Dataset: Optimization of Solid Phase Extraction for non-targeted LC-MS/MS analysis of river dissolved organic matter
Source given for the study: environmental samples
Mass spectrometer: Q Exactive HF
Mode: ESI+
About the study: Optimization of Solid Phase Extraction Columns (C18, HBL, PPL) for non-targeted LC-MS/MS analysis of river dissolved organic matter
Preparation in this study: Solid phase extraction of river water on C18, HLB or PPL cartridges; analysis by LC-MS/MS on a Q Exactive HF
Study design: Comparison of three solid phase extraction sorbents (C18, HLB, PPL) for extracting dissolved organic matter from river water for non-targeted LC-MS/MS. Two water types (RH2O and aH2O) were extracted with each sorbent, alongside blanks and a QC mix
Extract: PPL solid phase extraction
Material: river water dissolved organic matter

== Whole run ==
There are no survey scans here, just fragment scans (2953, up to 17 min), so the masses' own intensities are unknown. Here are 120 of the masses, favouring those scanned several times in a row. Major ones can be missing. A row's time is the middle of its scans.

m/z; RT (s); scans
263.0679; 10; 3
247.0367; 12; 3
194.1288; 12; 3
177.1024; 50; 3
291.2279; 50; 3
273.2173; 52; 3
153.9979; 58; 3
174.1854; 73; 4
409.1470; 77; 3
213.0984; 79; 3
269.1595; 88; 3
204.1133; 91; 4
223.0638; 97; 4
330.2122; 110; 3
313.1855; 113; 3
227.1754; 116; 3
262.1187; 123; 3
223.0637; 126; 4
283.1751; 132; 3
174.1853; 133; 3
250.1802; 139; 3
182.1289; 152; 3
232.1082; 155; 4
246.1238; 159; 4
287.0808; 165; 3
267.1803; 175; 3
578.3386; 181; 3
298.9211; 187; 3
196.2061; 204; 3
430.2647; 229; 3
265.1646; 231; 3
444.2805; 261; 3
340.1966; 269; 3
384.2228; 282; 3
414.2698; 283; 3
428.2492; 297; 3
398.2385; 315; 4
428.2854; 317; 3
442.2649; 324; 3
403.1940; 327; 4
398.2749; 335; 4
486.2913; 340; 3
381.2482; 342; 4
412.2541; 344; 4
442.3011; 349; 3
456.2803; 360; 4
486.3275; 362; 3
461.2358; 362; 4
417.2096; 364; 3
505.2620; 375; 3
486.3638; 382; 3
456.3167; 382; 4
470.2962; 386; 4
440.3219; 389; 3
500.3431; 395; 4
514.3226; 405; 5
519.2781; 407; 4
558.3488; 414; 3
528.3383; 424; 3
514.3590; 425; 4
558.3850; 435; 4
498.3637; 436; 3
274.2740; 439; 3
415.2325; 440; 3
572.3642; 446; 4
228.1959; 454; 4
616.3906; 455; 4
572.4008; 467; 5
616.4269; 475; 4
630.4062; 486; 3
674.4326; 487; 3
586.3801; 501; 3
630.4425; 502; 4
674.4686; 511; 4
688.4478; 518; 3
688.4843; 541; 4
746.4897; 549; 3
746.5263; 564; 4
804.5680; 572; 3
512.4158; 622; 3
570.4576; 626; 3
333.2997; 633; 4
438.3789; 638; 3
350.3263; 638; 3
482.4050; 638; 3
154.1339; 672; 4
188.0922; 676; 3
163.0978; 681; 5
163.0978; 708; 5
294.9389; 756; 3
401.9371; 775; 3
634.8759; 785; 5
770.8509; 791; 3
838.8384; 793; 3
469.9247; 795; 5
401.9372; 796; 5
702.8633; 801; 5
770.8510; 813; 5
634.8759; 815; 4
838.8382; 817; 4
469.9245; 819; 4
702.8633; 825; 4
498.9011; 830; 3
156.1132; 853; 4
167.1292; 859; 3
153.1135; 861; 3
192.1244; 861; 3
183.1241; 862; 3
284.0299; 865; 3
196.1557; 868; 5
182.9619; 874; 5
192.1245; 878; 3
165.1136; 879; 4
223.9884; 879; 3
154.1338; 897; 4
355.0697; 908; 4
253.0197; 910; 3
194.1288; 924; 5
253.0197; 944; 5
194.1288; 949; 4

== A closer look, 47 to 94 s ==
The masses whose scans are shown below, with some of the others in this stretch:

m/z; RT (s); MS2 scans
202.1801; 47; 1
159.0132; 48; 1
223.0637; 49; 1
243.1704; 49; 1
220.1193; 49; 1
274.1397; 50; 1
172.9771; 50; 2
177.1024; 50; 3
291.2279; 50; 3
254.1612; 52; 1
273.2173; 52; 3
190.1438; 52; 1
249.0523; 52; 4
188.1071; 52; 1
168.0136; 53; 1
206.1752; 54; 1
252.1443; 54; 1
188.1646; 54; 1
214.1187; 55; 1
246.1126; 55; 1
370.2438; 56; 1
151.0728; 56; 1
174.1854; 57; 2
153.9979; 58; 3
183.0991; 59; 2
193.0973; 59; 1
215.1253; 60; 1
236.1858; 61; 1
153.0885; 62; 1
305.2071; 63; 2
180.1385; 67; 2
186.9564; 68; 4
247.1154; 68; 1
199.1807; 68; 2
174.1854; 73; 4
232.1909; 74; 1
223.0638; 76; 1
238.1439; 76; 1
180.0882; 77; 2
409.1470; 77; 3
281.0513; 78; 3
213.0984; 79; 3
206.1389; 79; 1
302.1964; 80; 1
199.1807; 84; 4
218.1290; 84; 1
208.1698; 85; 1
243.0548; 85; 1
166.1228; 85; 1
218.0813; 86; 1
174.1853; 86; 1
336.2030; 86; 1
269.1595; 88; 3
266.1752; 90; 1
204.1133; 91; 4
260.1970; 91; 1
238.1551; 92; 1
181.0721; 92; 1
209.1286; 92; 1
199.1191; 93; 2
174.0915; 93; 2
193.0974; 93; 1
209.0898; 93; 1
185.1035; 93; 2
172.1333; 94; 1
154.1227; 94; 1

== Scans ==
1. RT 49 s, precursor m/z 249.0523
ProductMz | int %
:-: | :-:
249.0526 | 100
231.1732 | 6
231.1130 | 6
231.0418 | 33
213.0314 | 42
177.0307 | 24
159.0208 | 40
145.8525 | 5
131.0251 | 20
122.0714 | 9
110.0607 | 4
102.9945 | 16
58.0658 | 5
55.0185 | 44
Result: Best ion formula, uncertain: C9H14O6P+.
Peak assignments:
- 55.0185 C3H3O+ (C6H11O5P lost)
- 159.0208 C6H8O3P+ (C3H6O3 lost)
- 177.0307 C6H10O4P+ (C3H4O2 lost)
- 213.0314 C9H10O4P+ (2 H2O lost)
- 231.0418 C9H12O5P+ (H2O lost)
- 249.0526 C9H14O6P+ (precursor)

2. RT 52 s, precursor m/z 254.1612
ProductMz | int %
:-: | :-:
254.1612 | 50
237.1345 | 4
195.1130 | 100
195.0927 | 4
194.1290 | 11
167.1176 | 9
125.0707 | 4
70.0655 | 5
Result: Tentatively Verpacamide A, NC(N)=NCCCC1NC(=O)C2CCCN2C1=O or a related isomer (C11H19N5O2, [M+H]+). Likely class: Carboxylic acids and derivatives.
Peak assignments:
- 70.0655 C4H8N+ (C7H12N4O2 lost)
- 167.1176 C9H15N2O+ (C2H5N3O lost)
- 194.1290 C10H16N3O+ (CH4N2O lost)
- 195.1130 C10H15N2O2+ (CH5N3 lost)
- 254.1612 C11H20N5O2+ (precursor)

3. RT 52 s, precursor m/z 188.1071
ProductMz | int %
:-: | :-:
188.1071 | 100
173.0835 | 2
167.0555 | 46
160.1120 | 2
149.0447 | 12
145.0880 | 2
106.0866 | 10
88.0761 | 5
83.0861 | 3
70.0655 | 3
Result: Reads as siloxane background ion.

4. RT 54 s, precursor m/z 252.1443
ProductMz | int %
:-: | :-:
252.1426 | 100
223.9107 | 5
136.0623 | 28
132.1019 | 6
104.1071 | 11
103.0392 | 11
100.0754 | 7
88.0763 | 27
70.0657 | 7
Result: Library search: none. No confident formula. By mass alone: 136.0623 C5H6N5+, 132.1019 C6H14NO2+, 104.1071 C5H14NO+, 103.0392 C4H7O3+, 100.0754 C5H10NO+, 88.0763 C4H10NO+, 70.0657 C4H8N+. Often a marker: 136.0623 (protonated adenine), 104.1071 (choline), 70.0657 (proline immonium); isomers are possible.

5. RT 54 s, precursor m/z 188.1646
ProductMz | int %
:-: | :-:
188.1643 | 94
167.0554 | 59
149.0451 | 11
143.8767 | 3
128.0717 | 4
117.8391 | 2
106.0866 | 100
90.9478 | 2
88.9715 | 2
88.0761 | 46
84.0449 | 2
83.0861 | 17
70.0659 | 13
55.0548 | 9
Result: Tentatively Cyclohexyldiethanolamine, OCCN(CCO)C1CCCCC1 (C10H21NO2, [M+H]+).
Peak assignments:
- 55.0548 C4H7+ (C6H15NO2 lost)
- 70.0659 C4H8N+ (C6H14O2 lost)
- 83.0861 C6H11+ (C4H11NO2 lost)
- 88.0761 C4H10NO+ (C6H12O lost)
- 106.0866 C4H12NO2+ (C6H10 lost)
- 188.1643 C10H22NO2+ (precursor)
Ranked candidates for C10H21NO2 [M+H]+:
- Cyclohexyldiethanolamine, OCCN(CCO)C1CCCCC1 58%
- something else 42%

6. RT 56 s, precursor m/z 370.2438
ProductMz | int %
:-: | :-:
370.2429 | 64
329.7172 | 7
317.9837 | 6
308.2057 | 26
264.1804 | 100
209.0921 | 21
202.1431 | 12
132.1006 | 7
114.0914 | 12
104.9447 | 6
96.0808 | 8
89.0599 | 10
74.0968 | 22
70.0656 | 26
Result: Tentatively OCCOCCOCCN(CCOCCO)CCOCCOCCO (C16H35NO8, [M+H]+). Likely class: Benzene and substituted derivatives.
Peak assignments:
- 70.0656 C4H8N+
- 74.0968 C4H12N+
- 89.0599 C4H9O2+
- 96.0808 C6H10N+
- 114.0914 C6H12NO+
- 264.1804 C12H26NO5+ (C4H10O3 lost)
- 370.2429 C16H36NO8+ (precursor)
Ranked candidates for C16H35NO8 [M+H]+:
- OCCOCCOCCN(CCOCCO)CCOCCOCCO 67%
- something else 33%

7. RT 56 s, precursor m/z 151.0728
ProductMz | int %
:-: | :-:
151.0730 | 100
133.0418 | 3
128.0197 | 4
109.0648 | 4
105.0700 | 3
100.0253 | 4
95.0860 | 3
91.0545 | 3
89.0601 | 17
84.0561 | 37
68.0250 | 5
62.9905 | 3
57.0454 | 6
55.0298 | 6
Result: Best ion formula, uncertain: C5H7N6+. May be an in-source fragment.
Peak assignments:
- 55.0298 C2H3N2+ (C3H4N4 lost)
- 57.0454 C2H5N2+ (C3H2N4 lost)
- 84.0561 C3H6N3+ (C2HN3 lost)
- 151.0730 C5H7N6+ (precursor)

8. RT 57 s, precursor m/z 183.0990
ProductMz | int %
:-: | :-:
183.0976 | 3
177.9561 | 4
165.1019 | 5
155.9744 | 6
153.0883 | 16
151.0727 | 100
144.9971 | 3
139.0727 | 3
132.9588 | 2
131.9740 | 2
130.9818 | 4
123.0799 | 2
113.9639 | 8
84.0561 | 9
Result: Best ion formula, uncertain: C6H11N6O+. This spectrum alone may not be enough to confirm it.
Peak assignments:
- 84.0561 C3H6N3+ (C3H5N3O lost)
- 183.0976 C6H11N6O+ (precursor)

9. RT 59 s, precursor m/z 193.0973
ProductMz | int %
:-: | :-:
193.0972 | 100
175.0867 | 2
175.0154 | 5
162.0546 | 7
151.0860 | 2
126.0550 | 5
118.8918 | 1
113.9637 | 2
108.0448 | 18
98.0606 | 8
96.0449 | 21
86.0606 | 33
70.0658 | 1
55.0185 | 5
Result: Composition C10H13N2O2+; not identified further.
Peak assignments:
- 55.0185 C3H3O+ (C7H10N2O lost)
- 70.0658 C4H8N+ (C6H5NO2 lost)
- 86.0606 C4H8NO+ (C6H5NO lost)
- 96.0449 C5H6NO+ (C5H7NO lost)
- 98.0606 C5H8NO+ (C5H5NO lost)
- 108.0448 C6H6NO+ (C4H7NO lost)
- 126.0550 C6H8NO2+ (C4H5N lost)
- 151.0860 C8H11N2O+ (C2H2O lost)
- 162.0546 C9H8NO2+ (CH5N lost)
- 175.0867 C10H11N2O+ (H2O lost)
- 193.0972 C10H13N2O2+ (precursor)

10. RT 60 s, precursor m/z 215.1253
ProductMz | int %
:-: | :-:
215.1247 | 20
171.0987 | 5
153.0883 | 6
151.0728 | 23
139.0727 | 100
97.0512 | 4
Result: Tentatively 2-N,4-N-bis(methoxymethyl)-1,3,5-triazine-2,4,6-triamine, COCNc1nc(N)nc(NCOC)n1 or a related isomer (C7H14N6O2, [M+H]+).

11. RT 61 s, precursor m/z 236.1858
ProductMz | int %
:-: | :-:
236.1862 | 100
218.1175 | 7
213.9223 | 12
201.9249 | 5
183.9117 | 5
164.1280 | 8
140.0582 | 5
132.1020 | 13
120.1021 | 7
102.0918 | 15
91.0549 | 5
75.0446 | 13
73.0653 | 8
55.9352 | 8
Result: Best ion formula, uncertain: C11H26NO4+.
Peak assignments:
- 73.0653 C4H9O+ (C7H17NO3 lost)
- 75.0446 C3H7O2+ (C8H19NO2 lost)
- 91.0549 C7H7+
- 102.0918 C5H12NO+ (C6H14O3 lost)
- 120.1021 C5H14NO2+ (C6H12O2 lost)
- 132.1020 C6H14NO2+ (C5H12O2 lost)
- 164.1280 C7H18NO3+ (C4H8O lost)
- 236.1862 C11H26NO4+ (precursor)

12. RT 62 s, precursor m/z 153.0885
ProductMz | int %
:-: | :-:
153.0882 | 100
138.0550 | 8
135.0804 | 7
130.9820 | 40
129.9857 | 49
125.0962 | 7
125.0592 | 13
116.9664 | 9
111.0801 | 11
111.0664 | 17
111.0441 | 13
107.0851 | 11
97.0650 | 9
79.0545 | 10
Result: Best ion formula, uncertain: C5H9N6+. This spectrum alone may not be enough to confirm it.

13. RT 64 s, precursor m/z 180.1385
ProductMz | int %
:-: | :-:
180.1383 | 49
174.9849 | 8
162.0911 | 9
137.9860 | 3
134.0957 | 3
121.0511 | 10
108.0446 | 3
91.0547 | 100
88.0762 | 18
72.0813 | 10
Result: Composition C11H18NO+; not identified further.
Peak assignments:
- 72.0813 C4H10N+ (C7H8O lost)
- 88.0762 C4H10NO+ (C7H8 lost)
- 91.0547 C7H7+ (C4H11NO lost)
- 180.1383 C11H18NO+ (precursor)

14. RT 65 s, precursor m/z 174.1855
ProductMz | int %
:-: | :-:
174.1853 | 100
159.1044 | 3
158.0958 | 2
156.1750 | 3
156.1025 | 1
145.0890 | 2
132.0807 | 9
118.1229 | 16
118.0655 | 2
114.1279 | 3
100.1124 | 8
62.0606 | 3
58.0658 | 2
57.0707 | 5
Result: [M+H]+ of C10H23NO, probably 2-(dibutylamino)ethanol, CCCCN(CCO)CCCC.
Peak assignments:
- 57.0707 C4H9+ from *CCCC
- 58.0658 C3H8N+ (C7H16O lost)
- 62.0606 C2H8NO+ (C8H16 lost)
- 100.1124 C6H14N+ (C4H10O lost)
- 114.1279 C7H16N+ (C3H8O lost)
- 118.1229 C6H16NO+ from *N(CCO)CCCC
- 156.1750 C10H22N+ (H2O lost)
- 174.1853 C10H24NO+ (precursor)
Ranked candidates for C10H23NO [M+H]+:
- 2-(dibutylamino)ethanol, CCCCN(CCO)CCCC 80%
- something else 20%

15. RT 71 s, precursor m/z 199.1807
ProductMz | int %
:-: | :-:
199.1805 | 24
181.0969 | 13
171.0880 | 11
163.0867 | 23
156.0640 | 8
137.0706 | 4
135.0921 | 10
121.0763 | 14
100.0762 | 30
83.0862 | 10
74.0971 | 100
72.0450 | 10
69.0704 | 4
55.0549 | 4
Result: Ion C11H23N2O+, likely [M+H]+ of C11H22N2O; structure open.
Peak assignments:
- 69.0704 C5H9+ (C6H14N2O lost)
- 72.0450 C3H6NO+ (C8H17N lost)
- 74.0971 C4H12N+ (C7H11NO lost)
- 83.0862 C6H11+ (C5H12N2O lost)
- 100.0762 C5H10NO+ (C6H13N lost)
- 199.1805 C11H23N2O+ (precursor)
Ranked candidates for C11H22N2O [M+H]+:
- 3-cyclohexyl-1,1-diethylurea, CCN(CC)C(=O)NC1CCCCC1 16%
- 3-(cyclopentylmethyl)-1,1-diethylurea, CCN(CC)C(=O)NCC1CCCC1 5%
- something else 79%

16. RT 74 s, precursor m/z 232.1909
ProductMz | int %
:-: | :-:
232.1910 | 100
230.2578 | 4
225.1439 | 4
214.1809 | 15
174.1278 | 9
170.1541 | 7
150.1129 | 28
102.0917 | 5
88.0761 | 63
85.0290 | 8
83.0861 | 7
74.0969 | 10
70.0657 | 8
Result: Ion C12H26NO3+, likely [M+H]+ of C12H25NO3; structure open.
Peak assignments:
- 70.0657 C4H8N+ (C8H18O3 lost)
- 74.0969 C4H12N+ (C8H14O3 lost)
- 83.0861 C6H11+ (C6H15NO3 lost)
- 85.0290 C4H5O2+
- 88.0761 C4H10NO+ (C8H16O2 lost)
- 102.0917 C5H12NO+ (C7H14O2 lost)
- 150.1129 C6H16NO3+ (C6H10 lost)
- 170.1541 C10H20NO+ (C2H6O2 lost)
- 214.1809 C12H24NO2+ (H2O lost)
- 232.1910 C12H26NO3+ (precursor)
Ranked candidates for C12H25NO3 [M+H]+:
- 2-[cyclohexyl-[2-(2-hydroxyethoxy)ethyl]amino]ethanol, OCCOCCN(CCO)C1CCCCC1 48%
- something else 52%

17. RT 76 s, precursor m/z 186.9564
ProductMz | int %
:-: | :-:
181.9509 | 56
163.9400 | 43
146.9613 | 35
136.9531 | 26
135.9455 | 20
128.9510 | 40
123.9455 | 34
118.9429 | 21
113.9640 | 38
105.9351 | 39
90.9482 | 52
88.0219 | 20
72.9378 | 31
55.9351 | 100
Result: Reads as inorganic or metal-containing ion.

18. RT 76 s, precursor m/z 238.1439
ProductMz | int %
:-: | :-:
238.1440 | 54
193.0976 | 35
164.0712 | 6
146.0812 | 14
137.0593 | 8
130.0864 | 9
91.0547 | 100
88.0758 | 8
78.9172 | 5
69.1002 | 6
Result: Composition C13H20NO3+; not identified further.
Peak assignments:
- 88.0758 C4H10NO+ (C9H10O2 lost)
- 91.0547 C7H7+ (C6H13NO3 lost)
- 130.0864 C6H12NO2+ (C7H8O lost)
- 137.0593 C8H9O2+ (C5H11NO lost)
- 146.0812 C6H12NO3+ (C7H8 lost)
- 164.0712 C9H10NO2+ (C4H10O lost)
- 238.1440 C13H20NO3+ (precursor)

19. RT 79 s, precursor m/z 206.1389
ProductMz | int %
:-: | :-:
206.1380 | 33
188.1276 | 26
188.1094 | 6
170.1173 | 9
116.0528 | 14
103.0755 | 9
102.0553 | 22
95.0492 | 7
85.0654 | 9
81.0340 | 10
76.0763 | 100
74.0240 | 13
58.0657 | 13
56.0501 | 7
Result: [M+H]+ of Dexpanthenol (C9H19NO4); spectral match. CC(C)(CO)C(O)C(=O)NCCCO.
Peak assignments:
- 58.0657 C3H8N+ (C6H12O4 lost)
- 74.0240 C2H4NO2+ (C7H16O2 lost)
- 76.0763 C3H10NO+ (C6H10O3 lost)
- 85.0654 C5H9O+ (C4H11NO3 lost)
- 95.0492 C6H7O+
- 102.0553 C4H8NO2+ from *C(=O)NCCCO
- 103.0755 C5H11O2+ from *C(O)C(C)(C)CO
- 170.1173 C9H16NO2+ (2 H2O lost)
- 188.1276 C9H18NO3+ (H2O lost)
- 206.1380 C9H20NO4+ (precursor)

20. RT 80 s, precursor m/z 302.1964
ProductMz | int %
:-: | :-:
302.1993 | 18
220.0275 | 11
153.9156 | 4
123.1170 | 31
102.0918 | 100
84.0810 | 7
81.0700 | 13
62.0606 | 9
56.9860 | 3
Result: Tentatively CC1(C)CC(OC(=O)CCC(=O)O)CC(C)(C)N1CCO (C15H27NO5, [M+H]+).
Peak assignments:
- 62.0606 C2H8NO+
- 81.0700 C6H9+
- 84.0810 C5H10N+
- 102.0918 C5H12NO+
- 123.1170 C9H15+ (C6H13NO5 lost)
- 302.1993 C15H28NO5+ (precursor)
Ranked candidates for C15H27NO5 [M+H]+:
- CC1(C)CC(OC(=O)CCC(=O)O)CC(C)(C)N1CCO 64%
- CC1(C)CC(O)CC(C)(C)N1CCOC(=O)CCC(=O)O 5%
- CCON1C(C)(C)CC(OC(=O)CCC(=O)O)CC1(C)C 4%
- CC(O)N1C(C)(C)CC(OC(=O)CCC(=O)O)CC1(C)C 3%
- something else 24%

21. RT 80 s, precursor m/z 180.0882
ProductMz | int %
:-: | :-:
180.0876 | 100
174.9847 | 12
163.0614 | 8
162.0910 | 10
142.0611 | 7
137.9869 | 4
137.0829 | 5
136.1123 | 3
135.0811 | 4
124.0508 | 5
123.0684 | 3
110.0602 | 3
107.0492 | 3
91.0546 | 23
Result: Ion C7H10N5O+, likely [M+H]+ of C7H9N5O; structure open.

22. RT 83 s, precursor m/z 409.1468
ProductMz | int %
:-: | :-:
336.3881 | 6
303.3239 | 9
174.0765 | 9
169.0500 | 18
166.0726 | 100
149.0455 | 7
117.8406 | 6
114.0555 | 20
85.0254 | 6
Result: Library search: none. Ranked ion formulas (unconfirmed): C16H21N6O7+ 0.35. By mass alone: 174.0765 C7H12NO4+, 169.0500 C8H9O4+, 166.0726 C6H8N5O+, 149.0455 C6H5N4O+, 114.0555 C5H8NO2+.

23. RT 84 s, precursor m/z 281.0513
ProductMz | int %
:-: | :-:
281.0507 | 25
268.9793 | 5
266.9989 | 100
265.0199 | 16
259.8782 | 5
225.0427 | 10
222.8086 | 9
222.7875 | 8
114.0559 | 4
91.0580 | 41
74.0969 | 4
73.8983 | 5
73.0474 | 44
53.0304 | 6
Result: Reads as siloxane background ion.

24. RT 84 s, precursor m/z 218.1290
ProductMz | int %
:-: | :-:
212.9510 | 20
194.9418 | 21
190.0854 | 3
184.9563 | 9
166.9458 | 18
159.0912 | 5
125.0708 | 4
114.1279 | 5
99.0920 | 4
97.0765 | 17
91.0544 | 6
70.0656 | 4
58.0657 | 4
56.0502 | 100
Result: [M+H]+ of C12H15N3O: Noramidopyrine, CNc1c(C)n(C)n(-c2ccccc2)c1=O. Likely class: Azoles.
Peak assignments:
- 56.0502 C3H6N+ (C9H10N2O lost)
- 58.0657 C3H8N+ (C9H8N2O lost)
- 91.0544 C7H7+ (C5H9N3O lost)
- 97.0765 C5H9N2+ (C7H7NO lost)
- 159.0912 C10H11N2+ (C2H5NO lost)
Ranked candidates for C12H15N3O [M+H]+:
- Noramidopyrine, CNc1c(C)n(C)n(-c2ccccc2)c1=O 90%
- something else 10%

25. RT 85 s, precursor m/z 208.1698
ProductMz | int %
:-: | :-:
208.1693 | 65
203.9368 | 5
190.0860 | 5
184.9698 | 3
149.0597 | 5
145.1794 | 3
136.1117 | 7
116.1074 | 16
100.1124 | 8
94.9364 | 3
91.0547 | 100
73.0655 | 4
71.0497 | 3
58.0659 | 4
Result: Composition C13H22NO+; not identified further. Likely class: Benzene and substituted derivatives.
Peak assignments:
- 58.0659 C3H8N+ (C10H14O lost)
- 91.0547 C7H7+ (C6H15NO lost)
- 100.1124 C6H14N+ (C7H8O lost)
- 116.1074 C6H14NO+ (C7H8 lost)
- 136.1117 C9H14N+ (C4H8O lost)
- 208.1693 C13H22NO+ (precursor)
Ranked candidates for C13H22NO [M]+:
- C[N+](C)(CCCCO)Cc1ccccc1 (in silico) 14%
- CCC(O)C[N+](C)(C)Cc1ccccc1 (in silico) 8%
- something else 78%

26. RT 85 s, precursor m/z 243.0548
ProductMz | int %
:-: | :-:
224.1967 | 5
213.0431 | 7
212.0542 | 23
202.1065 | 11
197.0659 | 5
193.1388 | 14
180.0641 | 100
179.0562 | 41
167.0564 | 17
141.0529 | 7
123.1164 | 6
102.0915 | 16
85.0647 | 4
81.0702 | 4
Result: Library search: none. Ranked ion formulas (unconfirmed): C8H11N4O3S+ 0.33. By mass alone: 167.0564 C6H7N4O2+.

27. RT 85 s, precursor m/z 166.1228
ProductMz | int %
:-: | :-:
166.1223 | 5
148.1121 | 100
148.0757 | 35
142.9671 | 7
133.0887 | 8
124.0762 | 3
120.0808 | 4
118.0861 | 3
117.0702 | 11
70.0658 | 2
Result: Composition C10H16NO+; not identified further.
Peak assignments:
- 117.0702 C9H9+
- 120.0808 C8H10N+ (C2H6O lost)
- 148.1121 C10H14N+ (H2O lost)
- 166.1223 C10H16NO+ (precursor)

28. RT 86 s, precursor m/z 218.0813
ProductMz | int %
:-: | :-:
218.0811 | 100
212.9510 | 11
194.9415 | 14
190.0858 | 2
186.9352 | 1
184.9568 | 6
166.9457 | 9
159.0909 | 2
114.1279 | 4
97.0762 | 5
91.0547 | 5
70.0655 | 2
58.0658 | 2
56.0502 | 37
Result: Best ion formula, uncertain: C12H12NO3+. Another ion of the same compound would help confirm this.

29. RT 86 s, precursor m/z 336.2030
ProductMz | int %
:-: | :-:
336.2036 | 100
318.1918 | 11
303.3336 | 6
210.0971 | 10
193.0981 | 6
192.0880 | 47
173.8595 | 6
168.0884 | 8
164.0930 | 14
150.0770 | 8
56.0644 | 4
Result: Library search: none. Ranked ion formulas (unconfirmed): C16H26N5O3+ 0.66. Top candidate: [M+H]+ of C16H25N5O3. Assuming C16H26N5O3+: fragments: 193.0981 C10H13N2O2+, 192.0880 C8H10N5O+, 168.0884 C6H10N5O+, 164.0930 C7H10N5+, 150.0770 C6H8N5+. Neutral losses: H2O to 318.1918.

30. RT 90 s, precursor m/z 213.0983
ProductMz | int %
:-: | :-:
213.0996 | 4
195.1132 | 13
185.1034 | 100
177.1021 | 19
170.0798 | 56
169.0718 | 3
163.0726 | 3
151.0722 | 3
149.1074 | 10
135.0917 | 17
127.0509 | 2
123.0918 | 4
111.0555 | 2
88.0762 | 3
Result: Tentatively CN(C=O)c1c(N)n(C)c(=O)n(C)c1=O (C8H12N4O3, [M+H]+).
Peak assignments:
- 123.0918 C7H11N2+ (CH2N2O3 lost)
- 170.0798 C6H10N4O2+•
- 185.1034 C7H13N4O2+ (CO lost)
- 213.0996 C8H13N4O3+ (precursor)
Ranked candidates for C8H12N4O3 [M+H]+:
- CN(C=O)c1c(N)n(C)c(=O)n(C)c1=O 69%
- something else 31%

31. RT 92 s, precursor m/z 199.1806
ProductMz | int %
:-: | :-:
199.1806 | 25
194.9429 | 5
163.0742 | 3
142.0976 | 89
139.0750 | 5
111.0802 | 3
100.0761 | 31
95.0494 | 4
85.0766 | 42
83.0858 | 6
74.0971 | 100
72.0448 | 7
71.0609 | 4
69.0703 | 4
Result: Ion C11H23N2O+, likely [M+H]+ of C11H22N2O; structure open.
Peak assignments:
- 69.0703 C5H9+ (C6H14N2O lost)
- 71.0609 C3H7N2+ (C8H16O lost)
- 72.0448 C3H6NO+ (C8H17N lost)
- 74.0971 C4H12N+ (C7H11NO lost)
- 83.0858 C6H11+ (C5H12N2O lost)
- 85.0766 C4H9N2+ (C7H14O lost)
- 95.0494 C6H7O+
- 100.0761 C5H10NO+ (C6H13N lost)
- 199.1806 C11H23N2O+ (precursor)
Ranked candidates for C11H22N2O [M+H]+:
- 3-cyclohexyl-1,1-diethylurea, CCN(CC)C(=O)NC1CCCCC1 48%
- something else 52%

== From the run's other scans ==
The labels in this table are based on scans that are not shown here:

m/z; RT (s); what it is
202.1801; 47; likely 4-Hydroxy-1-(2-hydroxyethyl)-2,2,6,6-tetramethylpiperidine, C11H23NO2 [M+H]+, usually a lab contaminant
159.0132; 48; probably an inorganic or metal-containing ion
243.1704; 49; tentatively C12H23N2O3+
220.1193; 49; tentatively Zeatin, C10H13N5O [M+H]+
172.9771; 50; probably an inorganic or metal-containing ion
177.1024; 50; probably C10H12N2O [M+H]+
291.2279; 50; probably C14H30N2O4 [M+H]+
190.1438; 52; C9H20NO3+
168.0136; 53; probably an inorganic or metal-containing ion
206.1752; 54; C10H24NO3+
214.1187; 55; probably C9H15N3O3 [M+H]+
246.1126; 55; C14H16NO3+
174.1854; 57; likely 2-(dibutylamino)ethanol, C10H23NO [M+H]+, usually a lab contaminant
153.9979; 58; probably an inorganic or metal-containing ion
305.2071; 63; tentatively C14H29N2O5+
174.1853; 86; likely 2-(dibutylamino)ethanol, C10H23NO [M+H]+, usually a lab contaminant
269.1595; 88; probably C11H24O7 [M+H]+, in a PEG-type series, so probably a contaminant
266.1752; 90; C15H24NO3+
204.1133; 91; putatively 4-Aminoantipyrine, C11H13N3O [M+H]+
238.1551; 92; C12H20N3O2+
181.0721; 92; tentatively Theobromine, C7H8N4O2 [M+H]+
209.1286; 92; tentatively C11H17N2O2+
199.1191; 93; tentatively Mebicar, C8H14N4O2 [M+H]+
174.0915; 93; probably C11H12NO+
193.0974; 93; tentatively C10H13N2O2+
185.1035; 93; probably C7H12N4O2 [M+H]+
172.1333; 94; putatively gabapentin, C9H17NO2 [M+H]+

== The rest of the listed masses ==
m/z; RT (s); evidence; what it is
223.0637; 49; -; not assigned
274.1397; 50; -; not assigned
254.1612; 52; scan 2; tentatively Verpacamide A or an isomer, C11H19N5O2 [M+H]+
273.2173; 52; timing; probably [M+H-H2O]+ of the molecule that gives 291.2279 (C14H30N2O4)
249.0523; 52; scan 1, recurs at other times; tentatively C9H14O6P+ (perhaps background, or a peak's tail)
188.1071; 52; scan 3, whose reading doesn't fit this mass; not assigned
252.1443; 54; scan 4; not assigned
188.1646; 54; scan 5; tentatively Cyclohexyldiethanolamine, C10H21NO2 [M+H]+, usually a lab contaminant
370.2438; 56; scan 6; tentatively OCCOCCOCCN(CCOCCO)CCOCCOCCO, C16H35NO8 [M+H]+, usually a lab contaminant
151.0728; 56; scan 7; tentatively C5H7N6+
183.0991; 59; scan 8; tentatively C6H11N6O+
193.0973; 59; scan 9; C10H13N2O2+
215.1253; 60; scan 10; tentatively 2-N,4-N-bis(methoxymethyl)-1,3,5-triazine-2,4,6-triamine or an isomer, C7H14N6O2 [M+H]+, usually a lab contaminant
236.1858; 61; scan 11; tentatively C11H26NO4+
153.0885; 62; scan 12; tentatively C5H9N6+
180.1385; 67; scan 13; C11H18NO+
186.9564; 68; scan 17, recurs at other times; probably an inorganic or metal-containing ion (perhaps background, or a peak's tail)
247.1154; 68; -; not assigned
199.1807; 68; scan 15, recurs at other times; probably C11H22N2O [M+H]+ (perhaps background, or a peak's tail)
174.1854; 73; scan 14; likely 2-(dibutylamino)ethanol, C10H23NO [M+H]+, usually a lab contaminant
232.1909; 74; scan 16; probably C12H25NO3 [M+H]+
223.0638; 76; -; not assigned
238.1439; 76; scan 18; C13H20NO3+
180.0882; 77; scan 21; probably C7H9N5O [M+H]+
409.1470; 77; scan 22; not assigned
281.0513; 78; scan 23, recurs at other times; probably a siloxane background ion (perhaps background, or a peak's tail)
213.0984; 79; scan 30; tentatively CN(C=O)c1c(N)n(C)c(=O)n(C)c1=O, C8H12N4O3 [M+H]+
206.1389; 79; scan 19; putatively Dexpanthenol, C9H19NO4 [M+H]+
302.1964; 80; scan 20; tentatively CC1(C)CC(OC(=O)CCC(=O)O)CC(C)(C)N1CCO, C15H27NO5 [M+H]+, usually a lab contaminant
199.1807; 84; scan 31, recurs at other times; probably C11H22N2O [M+H]+ (perhaps background, or a peak's tail)
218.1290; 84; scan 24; Noramidopyrine, C12H15N3O [M+H]+
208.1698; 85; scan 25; C13H22NO+
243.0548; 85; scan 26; not assigned
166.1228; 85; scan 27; C10H16NO+
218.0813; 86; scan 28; tentatively C12H12NO3+
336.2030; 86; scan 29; not assigned
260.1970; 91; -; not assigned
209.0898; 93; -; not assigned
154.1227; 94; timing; probably [M+H-H2O]+ of the molecule that gives 172.1333 (putatively gabapentin)

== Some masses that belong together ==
- At 50 s, 2 masses probably come from one molecule, C14H30N2O4: 291.2279 [M+H]+ and 273.2173 [M+H-H2O]+.
- At 94 s, 2 masses probably come from one molecule, putatively gabapentin (C9H17NO2): 172.1333 [M+H]+ and 154.1227 [M+H-H2O]+.